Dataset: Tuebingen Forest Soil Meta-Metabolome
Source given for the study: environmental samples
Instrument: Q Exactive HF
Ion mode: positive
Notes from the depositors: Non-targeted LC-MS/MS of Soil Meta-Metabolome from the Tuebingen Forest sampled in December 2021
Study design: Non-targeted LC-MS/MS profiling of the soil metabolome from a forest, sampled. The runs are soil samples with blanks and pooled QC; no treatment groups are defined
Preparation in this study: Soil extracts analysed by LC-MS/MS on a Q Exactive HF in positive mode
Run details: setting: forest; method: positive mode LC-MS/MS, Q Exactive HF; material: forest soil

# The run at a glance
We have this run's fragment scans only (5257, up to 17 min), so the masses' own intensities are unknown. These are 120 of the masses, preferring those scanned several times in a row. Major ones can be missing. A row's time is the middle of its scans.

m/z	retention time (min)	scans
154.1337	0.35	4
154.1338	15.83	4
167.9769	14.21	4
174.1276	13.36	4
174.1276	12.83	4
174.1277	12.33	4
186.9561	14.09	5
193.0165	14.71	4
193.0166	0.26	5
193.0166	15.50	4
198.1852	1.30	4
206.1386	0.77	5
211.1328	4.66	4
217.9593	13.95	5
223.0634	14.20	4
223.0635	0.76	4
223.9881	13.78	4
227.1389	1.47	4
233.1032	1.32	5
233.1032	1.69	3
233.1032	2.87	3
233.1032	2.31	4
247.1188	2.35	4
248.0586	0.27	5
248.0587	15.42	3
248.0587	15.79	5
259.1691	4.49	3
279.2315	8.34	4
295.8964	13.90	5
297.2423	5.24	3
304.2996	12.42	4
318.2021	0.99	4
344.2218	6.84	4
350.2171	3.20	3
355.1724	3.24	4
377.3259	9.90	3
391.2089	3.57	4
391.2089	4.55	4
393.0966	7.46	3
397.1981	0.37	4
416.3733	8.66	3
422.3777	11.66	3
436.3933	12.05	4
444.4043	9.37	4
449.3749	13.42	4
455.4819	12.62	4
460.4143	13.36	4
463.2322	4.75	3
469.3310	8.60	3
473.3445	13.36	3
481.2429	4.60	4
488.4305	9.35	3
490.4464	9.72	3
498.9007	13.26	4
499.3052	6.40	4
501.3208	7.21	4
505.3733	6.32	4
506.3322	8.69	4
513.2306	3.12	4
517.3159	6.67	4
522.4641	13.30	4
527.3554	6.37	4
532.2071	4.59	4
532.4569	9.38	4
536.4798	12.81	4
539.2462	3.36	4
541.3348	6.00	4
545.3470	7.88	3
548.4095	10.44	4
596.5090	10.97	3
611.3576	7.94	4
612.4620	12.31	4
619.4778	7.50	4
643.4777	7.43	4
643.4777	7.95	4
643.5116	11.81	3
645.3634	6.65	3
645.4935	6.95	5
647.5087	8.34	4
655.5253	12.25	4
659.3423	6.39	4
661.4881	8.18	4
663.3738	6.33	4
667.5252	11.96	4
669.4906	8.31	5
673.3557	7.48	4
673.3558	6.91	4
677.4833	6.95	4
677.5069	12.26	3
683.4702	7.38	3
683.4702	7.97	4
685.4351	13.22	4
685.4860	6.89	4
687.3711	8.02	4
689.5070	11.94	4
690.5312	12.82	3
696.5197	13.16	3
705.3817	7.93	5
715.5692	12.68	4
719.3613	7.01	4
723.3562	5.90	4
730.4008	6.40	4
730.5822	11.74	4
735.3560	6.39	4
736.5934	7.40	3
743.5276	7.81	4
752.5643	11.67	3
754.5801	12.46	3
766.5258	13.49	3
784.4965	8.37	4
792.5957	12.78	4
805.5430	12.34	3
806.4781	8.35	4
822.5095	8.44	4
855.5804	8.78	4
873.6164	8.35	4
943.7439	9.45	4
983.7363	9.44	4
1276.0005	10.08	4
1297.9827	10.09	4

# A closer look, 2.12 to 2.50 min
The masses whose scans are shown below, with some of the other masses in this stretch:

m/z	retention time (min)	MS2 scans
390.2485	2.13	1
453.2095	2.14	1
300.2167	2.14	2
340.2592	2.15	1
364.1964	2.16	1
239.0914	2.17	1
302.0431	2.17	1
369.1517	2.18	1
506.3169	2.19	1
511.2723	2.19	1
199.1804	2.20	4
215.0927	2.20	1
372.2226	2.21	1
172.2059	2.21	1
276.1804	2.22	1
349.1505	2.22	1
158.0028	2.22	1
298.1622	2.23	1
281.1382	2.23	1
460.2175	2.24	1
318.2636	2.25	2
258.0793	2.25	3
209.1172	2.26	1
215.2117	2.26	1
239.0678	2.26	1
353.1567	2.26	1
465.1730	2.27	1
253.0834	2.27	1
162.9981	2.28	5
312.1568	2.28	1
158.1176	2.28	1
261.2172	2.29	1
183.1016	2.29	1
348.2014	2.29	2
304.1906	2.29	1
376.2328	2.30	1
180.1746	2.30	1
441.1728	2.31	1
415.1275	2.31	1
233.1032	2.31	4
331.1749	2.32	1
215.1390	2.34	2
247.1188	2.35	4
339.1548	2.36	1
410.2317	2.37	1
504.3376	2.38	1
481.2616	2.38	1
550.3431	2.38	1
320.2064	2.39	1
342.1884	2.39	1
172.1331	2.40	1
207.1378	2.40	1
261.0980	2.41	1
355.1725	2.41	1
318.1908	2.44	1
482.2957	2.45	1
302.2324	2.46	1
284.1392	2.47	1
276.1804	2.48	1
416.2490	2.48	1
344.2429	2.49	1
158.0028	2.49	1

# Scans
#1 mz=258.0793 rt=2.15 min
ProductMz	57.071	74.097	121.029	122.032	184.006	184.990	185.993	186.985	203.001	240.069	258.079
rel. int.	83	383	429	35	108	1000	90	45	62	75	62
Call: C11H16NO4S+; most likely C11H15NO4S as [M+H]+. No structure assigned. Likely class: Benzene and substituted derivatives.
Peaks:
- 258.079 = C11H16NO4S+ (precursor)
- 240.069 = C11H14NO3S+ loss of H2O
- 184.990 = C7H5O4S+ loss of C4H11N
- 184.006 = C7H6NO3S+ loss of C4H10O
- 121.029 = C7H5O2+
- 74.097 = C4H12N+
- 57.071 = C4H9+
Chance of each structure for C11H15NO4S [M+H]+:
- 0.10 2-(butylcarbamoyl)benzenesulfonic acid, CCCCNC(=O)c1ccccc1S(=O)(=O)O
- 0.90 none of these

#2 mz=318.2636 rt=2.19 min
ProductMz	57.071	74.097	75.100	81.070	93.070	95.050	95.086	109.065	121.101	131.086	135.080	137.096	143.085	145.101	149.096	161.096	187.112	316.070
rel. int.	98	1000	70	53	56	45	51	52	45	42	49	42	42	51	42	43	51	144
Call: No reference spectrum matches. No formula scored well. By mass alone: 109.065 C7H9O+, 95.086 C7H11+, 93.070 C7H9+.

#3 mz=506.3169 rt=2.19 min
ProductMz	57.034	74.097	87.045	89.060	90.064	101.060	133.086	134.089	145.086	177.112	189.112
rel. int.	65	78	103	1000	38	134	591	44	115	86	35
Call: C21H48NO12+; most likely C21H44O12 as [M+NH4]+. No structure assigned.
Peaks:
- 177.112 = C8H17O4+
- 101.060 = C5H9O2+
- 89.060 = C4H9O2+
- 87.045 = C4H7O2+
- 57.034 = C3H5O+
Chance of each structure for C21H44O12 [M+NH4]+:
- 0.06 OCCOCCOCCOCCOCCOCC(O)COCCOCCOCCOCCO (in silico)
- 0.06 OCCOCCOCCOCCOCCOCCOCC(O)COCCOCCOCCO (in silico)
- 0.88 none of these

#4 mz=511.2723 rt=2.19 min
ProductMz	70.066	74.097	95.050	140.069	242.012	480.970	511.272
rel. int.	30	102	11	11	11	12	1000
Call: Elutes with scan 3, and the two masses fit one molecule, C21H44O12, as [M+NH4]+ there and [M+Na]+ here. From this scan alone: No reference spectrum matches. No formula scored well. By mass alone: 95.050 C6H7O+, 74.097 C4H12N+, 70.066 C4H8N+.

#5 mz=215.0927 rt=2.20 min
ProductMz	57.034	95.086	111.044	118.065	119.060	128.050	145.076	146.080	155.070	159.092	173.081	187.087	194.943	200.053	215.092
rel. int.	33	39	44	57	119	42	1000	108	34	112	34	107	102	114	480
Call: Composition C11H11N4O+; not identified further. This ion alone may not settle the call.
Peaks:
- 215.092 = C11H11N4O+ (precursor)
- 159.092 = C10H11N2+ loss of CN2O
- 145.076 = C9H9N2+ loss of C2H2N2O
- 128.050 = C9H6N+ loss of C2H5N3O
- 119.060 = C7H7N2+ loss of C4H4N2O
- 118.065 = C8H8N+ loss of C3H3N3O

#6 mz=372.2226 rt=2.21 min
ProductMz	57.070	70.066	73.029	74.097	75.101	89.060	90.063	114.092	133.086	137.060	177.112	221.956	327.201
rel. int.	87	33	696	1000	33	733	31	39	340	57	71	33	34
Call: Ion formula probably C15H34NO9+.
Peaks:
- 177.112 = C8H17O4+
- 137.060 = C8H9O2+
- 89.060 = C4H9O2+
- 73.029 = C3H5O2+
- 57.070 = C4H9+

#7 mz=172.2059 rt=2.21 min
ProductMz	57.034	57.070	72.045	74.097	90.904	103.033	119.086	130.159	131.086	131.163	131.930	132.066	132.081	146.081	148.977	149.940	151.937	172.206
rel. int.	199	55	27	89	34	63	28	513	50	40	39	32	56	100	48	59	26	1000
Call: C11H26N+; most likely C11H25N as [M+H]+. No structure assigned. Likely class: Organonitrogen compounds.
Peaks:
- 172.206 = C11H26N+ (precursor)
- 130.159 = C8H20N+ loss of C3H6
- 74.097 = C4H12N+ loss of C7H14
- 57.070 = C4H9+
Chance of each structure for C11H25N [M+H]+:
- 0.10 N-butyl-N-propylbutan-1-amine, CCCCN(CCC)CCCC
- 0.90 none of these

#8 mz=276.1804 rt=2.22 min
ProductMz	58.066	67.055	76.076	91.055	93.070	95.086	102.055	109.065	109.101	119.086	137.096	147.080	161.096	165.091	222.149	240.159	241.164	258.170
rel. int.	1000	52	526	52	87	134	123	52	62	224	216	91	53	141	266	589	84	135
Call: C13H26NO5+; most likely C13H25NO5 as [M+H]+. No structure assigned.
Peaks:
- 258.170 = C13H24NO4+ loss of H2O
- 240.159 = C13H22NO3+ loss of 2 H2O
- 222.149 = C13H20NO2+ loss of 3 H2O
- 165.091 = C10H13O2+
- 161.096 = C11H13O+
- 147.080 = C10H11O+
- 137.096 = C9H13O+
- 119.086 = C9H11+
- 109.101 = C8H13+
- 109.065 = C7H9O+
- 102.055 = C4H8NO2+
- 95.086 = C7H11+
- 93.070 = C7H9+
- 91.055 = C7H7+
- 76.076 = C3H10NO+
- 67.055 = C5H7+
- 58.066 = C3H8N+

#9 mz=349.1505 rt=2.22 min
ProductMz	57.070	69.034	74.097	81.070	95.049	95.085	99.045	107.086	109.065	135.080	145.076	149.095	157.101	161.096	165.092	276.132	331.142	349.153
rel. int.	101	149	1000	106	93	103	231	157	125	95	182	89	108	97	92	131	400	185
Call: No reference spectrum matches. No formula scored well. By mass alone: 145.076 C9H9N2+, 135.080 C9H11O+, 109.065 C7H9O+, 107.086 C8H11+, 99.045 C5H7O2+, 95.085 C7H11+, 95.049 C6H7O+, 81.070 C6H9+, 69.034 C4H5O+, 57.070 C4H9+.

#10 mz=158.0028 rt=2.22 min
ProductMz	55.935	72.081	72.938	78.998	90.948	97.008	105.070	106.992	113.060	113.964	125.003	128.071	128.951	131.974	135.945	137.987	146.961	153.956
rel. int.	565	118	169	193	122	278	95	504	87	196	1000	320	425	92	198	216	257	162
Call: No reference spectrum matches. No formula scored well.

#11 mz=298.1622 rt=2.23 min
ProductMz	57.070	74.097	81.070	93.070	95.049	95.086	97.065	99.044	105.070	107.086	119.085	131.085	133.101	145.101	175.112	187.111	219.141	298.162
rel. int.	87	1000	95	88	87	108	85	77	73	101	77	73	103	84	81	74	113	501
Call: Elutes with scan 8, and the two masses fit one molecule, C13H25NO5, as [M+H]+ there and [M+Na]+ here. So this ion is probably C13H25NNaO5+.
Peaks:
- 298.162 = C13H25NNaO5+ (precursor)
- 175.112 = C12H15O+
- 119.085 = C9H11+
- 107.086 = C8H11+
- 105.070 = C8H9+
- 99.044 = C5H7O2+
- 97.065 = C6H9O+
- 95.086 = C7H11+
- 95.049 = C6H7O+
- 93.070 = C7H9+
- 81.070 = C6H9+
- 74.097 = C4H12N+
- 57.070 = C4H9+

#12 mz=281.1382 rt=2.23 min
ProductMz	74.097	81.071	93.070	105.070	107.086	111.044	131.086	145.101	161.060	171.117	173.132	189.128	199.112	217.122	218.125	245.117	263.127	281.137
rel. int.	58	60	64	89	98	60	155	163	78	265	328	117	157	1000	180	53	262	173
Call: Composition C15H21O5+; not identified further.
Peaks:
- 281.137 = C15H21O5+ (precursor)
- 263.127 = C15H19O4+ loss of H2O
- 245.117 = C15H17O3+ loss of 2 H2O
- 217.122 = C14H17O2+ loss of CH2O2 + H2O
- 199.112 = C14H15O+
- 189.128 = C13H17O+ loss of C2H4O4
- 173.132 = C13H17+
- 171.117 = C13H15+
- 161.060 = C10H9O2+
- 111.044 = C6H7O2+
- 107.086 = C8H11+
- 105.070 = C8H9+
- 93.070 = C7H9+
- 81.071 = C6H9+

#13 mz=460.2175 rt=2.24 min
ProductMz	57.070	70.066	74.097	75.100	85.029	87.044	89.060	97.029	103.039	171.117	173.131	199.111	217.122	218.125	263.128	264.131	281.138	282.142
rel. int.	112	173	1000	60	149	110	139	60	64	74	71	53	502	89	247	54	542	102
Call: Composition C21H34NO10+; not identified further.
Peaks:
- 281.138 = C15H21O5+
- 263.128 = C15H19O4+
- 217.122 = C14H17O2+
- 199.111 = C14H15O+
- 171.117 = C13H15+
- 103.039 = C4H7O3+
- 97.029 = C5H5O2+
- 89.060 = C4H9O2+
- 87.044 = C4H7O2+
- 85.029 = C4H5O2+
- 57.070 = C4H9+

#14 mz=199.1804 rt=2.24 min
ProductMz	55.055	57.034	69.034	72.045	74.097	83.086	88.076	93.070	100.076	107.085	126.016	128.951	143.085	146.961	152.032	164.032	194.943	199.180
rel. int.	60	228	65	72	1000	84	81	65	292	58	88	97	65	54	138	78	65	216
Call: C11H23N2O+; most likely C11H22N2O as [M+H]+. No structure assigned.
Peaks:
- 199.180 = C11H23N2O+ (precursor)
- 107.085 = C8H11+
- 100.076 = C5H10NO+ loss of C6H13N
- 93.070 = C7H9+
- 88.076 = C4H10NO+
- 83.086 = C6H11+
- 74.097 = C4H12N+
- 72.045 = C3H6NO+
- 69.034 = C4H5O+
- 57.034 = C3H5O+
- 55.055 = C4H7+
Chance of each structure for C11H22N2O [M+H]+:
- 0.19 3-cyclohexyl-1,1-diethylurea, CCN(CC)C(=O)NC1CCCCC1
- 0.81 none of these

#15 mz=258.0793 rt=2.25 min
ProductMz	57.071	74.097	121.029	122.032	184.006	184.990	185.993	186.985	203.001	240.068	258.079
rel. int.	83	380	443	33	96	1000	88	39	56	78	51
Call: C11H16NO4S+; most likely C11H15NO4S as [M+H]+. No structure assigned. Likely class: Benzene and substituted derivatives.
Peaks:
- 258.079 = C11H16NO4S+ (precursor)
- 240.068 = C11H14NO3S+ loss of H2O
- 184.990 = C7H5O4S+ loss of C4H11N
- 184.006 = C7H6NO3S+ loss of C4H10O
- 121.029 = C7H5O2+
- 74.097 = C4H12N+
- 57.071 = C4H9+
Chance of each structure for C11H15NO4S [M+H]+:
- 0.10 2-(butylcarbamoyl)benzenesulfonic acid, CCCCNC(=O)c1ccccc1S(=O)(=O)O
- 0.90 none of these

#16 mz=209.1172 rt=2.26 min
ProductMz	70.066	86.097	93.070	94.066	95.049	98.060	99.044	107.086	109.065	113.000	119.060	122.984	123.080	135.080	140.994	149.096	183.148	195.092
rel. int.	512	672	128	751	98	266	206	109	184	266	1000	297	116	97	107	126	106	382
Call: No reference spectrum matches. No formula scored well. Losses from the precursor: C2H4O2 to 149.096. By mass alone: 149.096 C10H13O+, 135.080 C9H11O+, 123.080 C8H11O+, 109.065 C7H9O+, 107.086 C8H11+, 99.044 C5H7O2+, 95.049 C6H7O+, 93.070 C7H9+, 86.097 C5H12N+.

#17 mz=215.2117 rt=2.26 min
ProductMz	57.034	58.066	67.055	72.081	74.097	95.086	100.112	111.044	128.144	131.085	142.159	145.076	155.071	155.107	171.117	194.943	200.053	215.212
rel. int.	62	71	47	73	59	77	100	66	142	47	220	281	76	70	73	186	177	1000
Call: Ion formula probably C12H27N2O+. This spectrum alone may not be enough to confirm it.

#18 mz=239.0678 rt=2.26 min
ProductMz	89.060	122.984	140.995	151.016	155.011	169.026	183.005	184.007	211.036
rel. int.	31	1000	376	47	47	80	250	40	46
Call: Ion formula probably C8H16O6P+.
Peaks:
- 211.036 = C6H12O6P+ loss of C2H4
- 183.005 = C4H8O6P+ loss of C4H8
- 169.026 = C4H10O5P+ loss of C4H6O
- 155.011 = C3H8O5P+ loss of C5H8O
- 151.016 = C4H8O4P+ loss of C4H8O2
- 140.995 = C2H6O5P+ loss of C6H10O
- 122.984 = C2H4O4P+
Chance of each structure for C8H15O6P [M+H]+:
- 0.26 acetyl 2-diethoxyphosphorylacetate, CCOP(=O)(CC(=O)OC(C)=O)OCC
- 0.74 none of these

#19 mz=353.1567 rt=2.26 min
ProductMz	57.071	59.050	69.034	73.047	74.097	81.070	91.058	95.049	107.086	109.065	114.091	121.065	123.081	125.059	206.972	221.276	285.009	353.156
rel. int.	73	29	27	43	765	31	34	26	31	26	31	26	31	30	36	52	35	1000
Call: Composition C16H26NaO7+; not identified further. This ion alone may not settle the call.

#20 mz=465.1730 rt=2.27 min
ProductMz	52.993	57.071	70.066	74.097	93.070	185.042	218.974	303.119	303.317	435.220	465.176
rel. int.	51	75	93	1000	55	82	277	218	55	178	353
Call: Composition C21H30NaO10+; not identified further. This ion alone may not settle the call. Much of the strong signal is not assigned to this ion.

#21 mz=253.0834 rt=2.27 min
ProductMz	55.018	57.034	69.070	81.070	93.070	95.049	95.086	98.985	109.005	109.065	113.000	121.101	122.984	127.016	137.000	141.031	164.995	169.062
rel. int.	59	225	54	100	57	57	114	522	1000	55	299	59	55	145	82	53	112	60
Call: Ion formula probably C9H18O6P+.
Peaks:
- 169.062 = C5H14O4P+ loss of C4H4O2
- 164.995 = C4H6O5P+ loss of C5H12O
- 141.031 = C3H10O4P+
- 137.000 = C3H6O4P+
- 127.016 = C2H8O4P+
- 122.984 = C2H4O4P+
- 113.000 = CH6O4P+
- 109.065 = C7H9O+
- 109.005 = C2H6O3P+
- 98.985 = H4O4P+
- 95.086 = C7H11+
- 95.049 = C6H7O+
- 93.070 = C7H9+
- 81.070 = C6H9+
- 69.070 = C5H9+
- 57.034 = C3H5O+
- 55.018 = C3H3O+
Chance of each structure for C9H17O6P [M+H]+:
- 0.20 2-[2-(2-prop-2-ynoxyethoxy)ethoxy]ethylphosphonic acid, C#CCOCCOCCOCCP(=O)(O)O
- 0.07 methyl 4-diethoxyphosphoryloxybut-2-enoate, CCOP(=O)(OCC)OCC=CC(=O)OC
- 0.73 none of these

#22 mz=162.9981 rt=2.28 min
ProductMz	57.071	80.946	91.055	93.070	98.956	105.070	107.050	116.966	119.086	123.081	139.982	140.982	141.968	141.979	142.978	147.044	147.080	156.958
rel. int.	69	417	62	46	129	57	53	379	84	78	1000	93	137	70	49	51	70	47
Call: Likely inorganic or metal-containing ion.

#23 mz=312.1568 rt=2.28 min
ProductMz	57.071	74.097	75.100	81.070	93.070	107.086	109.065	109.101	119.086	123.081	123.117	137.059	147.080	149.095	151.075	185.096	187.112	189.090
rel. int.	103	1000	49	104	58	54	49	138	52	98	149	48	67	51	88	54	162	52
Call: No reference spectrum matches. No formula scored well. By mass alone: 123.081 C8H11O+, 119.086 C9H11+, 109.101 C8H13+, 107.086 C8H11+, 93.070 C7H9+, 81.070 C6H9+.

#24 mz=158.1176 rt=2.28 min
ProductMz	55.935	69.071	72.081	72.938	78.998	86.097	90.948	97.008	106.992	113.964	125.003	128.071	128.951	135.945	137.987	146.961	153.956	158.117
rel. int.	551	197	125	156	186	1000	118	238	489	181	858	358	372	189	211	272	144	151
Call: Ion formula probably C8H16NO2+. This spectrum alone may not be enough to confirm it. Much of the strong signal is not assigned to this ion.

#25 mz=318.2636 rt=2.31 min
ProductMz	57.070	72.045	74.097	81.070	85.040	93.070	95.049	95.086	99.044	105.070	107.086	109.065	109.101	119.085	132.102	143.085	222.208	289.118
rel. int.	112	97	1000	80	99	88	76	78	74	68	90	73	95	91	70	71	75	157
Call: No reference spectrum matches. No formula scored well. By mass alone: 109.101 C8H13+, 109.065 C7H9O+, 107.086 C8H11+, 105.070 C8H9+, 99.044 C5H7O2+, 95.086 C7H11+, 95.049 C6H7O+, 93.070 C7H9+, 85.040 C3H5N2O+, 81.070 C6H9+, 72.045 C3H6NO+.

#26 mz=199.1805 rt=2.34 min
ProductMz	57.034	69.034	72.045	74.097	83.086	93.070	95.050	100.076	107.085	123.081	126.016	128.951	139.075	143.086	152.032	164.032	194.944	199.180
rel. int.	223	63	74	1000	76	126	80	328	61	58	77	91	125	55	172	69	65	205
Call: C11H23N2O+; most likely C11H22N2O as [M+H]+. No structure assigned. Likely class: Organic carbonic acids and derivatives. A better scan would help confirm this.
Peaks:
- 199.180 = C11H23N2O+ (precursor)
- 107.085 = C8H11+
- 100.076 = C5H10NO+ loss of C6H13N
- 95.050 = C6H7O+
- 93.070 = C7H9+
- 83.086 = C6H11+
- 74.097 = C4H12N+
- 72.045 = C3H6NO+
- 69.034 = C4H5O+
- 57.034 = C3H5O+
Chance of each structure for C11H22N2O [M+H]+:
- 0.41 3-cyclohexyl-1,1-diethylurea, CCN(CC)C(=O)NC1CCCCC1
- 0.59 none of these

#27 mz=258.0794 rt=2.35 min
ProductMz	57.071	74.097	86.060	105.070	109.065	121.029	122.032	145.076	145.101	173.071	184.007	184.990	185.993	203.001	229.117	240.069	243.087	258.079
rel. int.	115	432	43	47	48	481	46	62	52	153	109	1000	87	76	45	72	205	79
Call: C11H16NO4S+; most likely C11H15NO4S as [M+H]+. No structure assigned. Likely class: Benzene and substituted derivatives.
Peaks:
- 258.079 = C11H16NO4S+ (precursor)
- 240.069 = C11H14NO3S+ loss of H2O
- 184.990 = C7H5O4S+ loss of C4H11N
- 184.007 = C7H6NO3S+ loss of C4H10O
- 121.029 = C7H5O2+
- 109.065 = C7H9O+
- 105.070 = C8H9+
- 86.060 = C4H8NO+
- 74.097 = C4H12N+
- 57.071 = C4H9+

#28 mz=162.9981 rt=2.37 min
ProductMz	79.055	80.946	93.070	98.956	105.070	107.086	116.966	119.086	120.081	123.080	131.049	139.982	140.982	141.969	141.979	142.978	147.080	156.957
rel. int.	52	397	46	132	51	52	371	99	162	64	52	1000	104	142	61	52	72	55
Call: Likely inorganic or metal-containing ion.

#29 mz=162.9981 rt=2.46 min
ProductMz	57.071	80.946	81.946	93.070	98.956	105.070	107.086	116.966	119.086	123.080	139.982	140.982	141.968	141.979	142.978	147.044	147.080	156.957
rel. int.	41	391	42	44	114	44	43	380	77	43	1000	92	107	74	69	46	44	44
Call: Likely inorganic or metal-containing ion.

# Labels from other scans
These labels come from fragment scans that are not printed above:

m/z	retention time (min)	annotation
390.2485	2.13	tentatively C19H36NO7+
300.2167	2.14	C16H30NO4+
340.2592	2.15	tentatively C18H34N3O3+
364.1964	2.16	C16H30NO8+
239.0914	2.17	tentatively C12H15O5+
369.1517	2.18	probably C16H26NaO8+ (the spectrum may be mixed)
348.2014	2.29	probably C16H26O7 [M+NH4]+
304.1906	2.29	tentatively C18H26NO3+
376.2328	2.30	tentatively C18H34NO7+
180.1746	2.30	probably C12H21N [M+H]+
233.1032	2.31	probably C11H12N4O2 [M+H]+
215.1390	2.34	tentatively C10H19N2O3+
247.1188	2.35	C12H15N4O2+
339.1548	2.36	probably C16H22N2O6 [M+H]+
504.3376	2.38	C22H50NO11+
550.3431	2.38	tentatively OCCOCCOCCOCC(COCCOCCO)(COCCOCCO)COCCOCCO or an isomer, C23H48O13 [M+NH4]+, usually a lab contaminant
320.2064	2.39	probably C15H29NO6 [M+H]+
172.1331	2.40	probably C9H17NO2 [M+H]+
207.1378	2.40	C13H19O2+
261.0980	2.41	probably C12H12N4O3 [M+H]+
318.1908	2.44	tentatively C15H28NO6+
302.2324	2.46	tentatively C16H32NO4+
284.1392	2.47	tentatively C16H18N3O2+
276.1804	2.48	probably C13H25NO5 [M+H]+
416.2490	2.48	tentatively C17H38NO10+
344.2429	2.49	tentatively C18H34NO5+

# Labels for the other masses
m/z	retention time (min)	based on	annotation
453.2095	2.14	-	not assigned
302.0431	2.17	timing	probably [M+2Na-H]+ of the molecule that gives 258.0793 (C11H15NO4S)
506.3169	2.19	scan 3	probably C21H44O12 [M+NH4]+
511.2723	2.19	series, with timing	probably [M+Na]+ of the molecule that gives 506.3169 (C21H44O12)
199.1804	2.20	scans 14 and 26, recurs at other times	probably C11H22N2O [M+H]+ (perhaps background, or a peak's tail)
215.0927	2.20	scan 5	probably C11H11N4O+
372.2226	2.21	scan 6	tentatively C15H34NO9+
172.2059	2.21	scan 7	probably C11H25N [M+H]+
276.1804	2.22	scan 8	probably C13H25NO5 [M+H]+
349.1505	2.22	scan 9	not assigned
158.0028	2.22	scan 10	not assigned
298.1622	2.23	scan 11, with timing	probably [M+Na]+ of the molecule that gives 276.1804 (C13H25NO5)
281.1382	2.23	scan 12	C15H21O5+
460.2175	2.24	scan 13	C21H34NO10+
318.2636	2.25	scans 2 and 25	not assigned
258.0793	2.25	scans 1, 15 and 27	probably C11H15NO4S [M+H]+
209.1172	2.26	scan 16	not assigned
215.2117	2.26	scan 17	tentatively C12H27N2O+
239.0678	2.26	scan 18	tentatively C8H16O6P+
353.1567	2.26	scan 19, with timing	probably [M+Na]+ of the molecule that gives 348.2014 (C16H26O7)
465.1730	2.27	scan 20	probably C21H30NaO10+ (the spectrum may be mixed)
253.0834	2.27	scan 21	tentatively C9H18O6P+
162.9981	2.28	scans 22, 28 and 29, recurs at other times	probably an inorganic or metal-containing ion (perhaps background, or a peak's tail)
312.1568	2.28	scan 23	not assigned
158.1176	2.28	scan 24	tentatively C8H16NO2+ (the spectrum may be mixed)
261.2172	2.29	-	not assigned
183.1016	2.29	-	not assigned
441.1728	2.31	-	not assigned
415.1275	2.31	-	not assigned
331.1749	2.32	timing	probably [M+H]+ of the molecule that gives 348.2014 (C16H26O7)
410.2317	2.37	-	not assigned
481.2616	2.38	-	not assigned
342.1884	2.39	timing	probably [M+Na]+ of the molecule that gives 320.2064 (C15H29NO6)
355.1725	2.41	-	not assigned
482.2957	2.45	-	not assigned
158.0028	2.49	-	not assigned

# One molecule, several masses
- At 2.19 min, 2 masses probably come from one molecule, C21H44O12: 506.3169 [M+NH4]+ and 511.2723 [M+Na]+.
- At 2.22 min, 2 masses probably come from one molecule, C13H25NO5: 276.1804 [M+H]+ and 298.1622 [M+Na]+.
- At 2.25 min, 2 masses probably come from one molecule, C11H15NO4S: 258.0793 [M+H]+ and 302.0431 [M+2Na-H]+.
- At 2.29 min, 3 masses probably come from one molecule, C16H26O7: 348.2014 [M+NH4]+, 331.1749 [M+H]+ and 353.1567 [M+Na]+.
- At 2.39 min, 2 masses probably come from one molecule, C15H29NO6: 320.2064 [M+H]+ and 342.1884 [M+Na]+.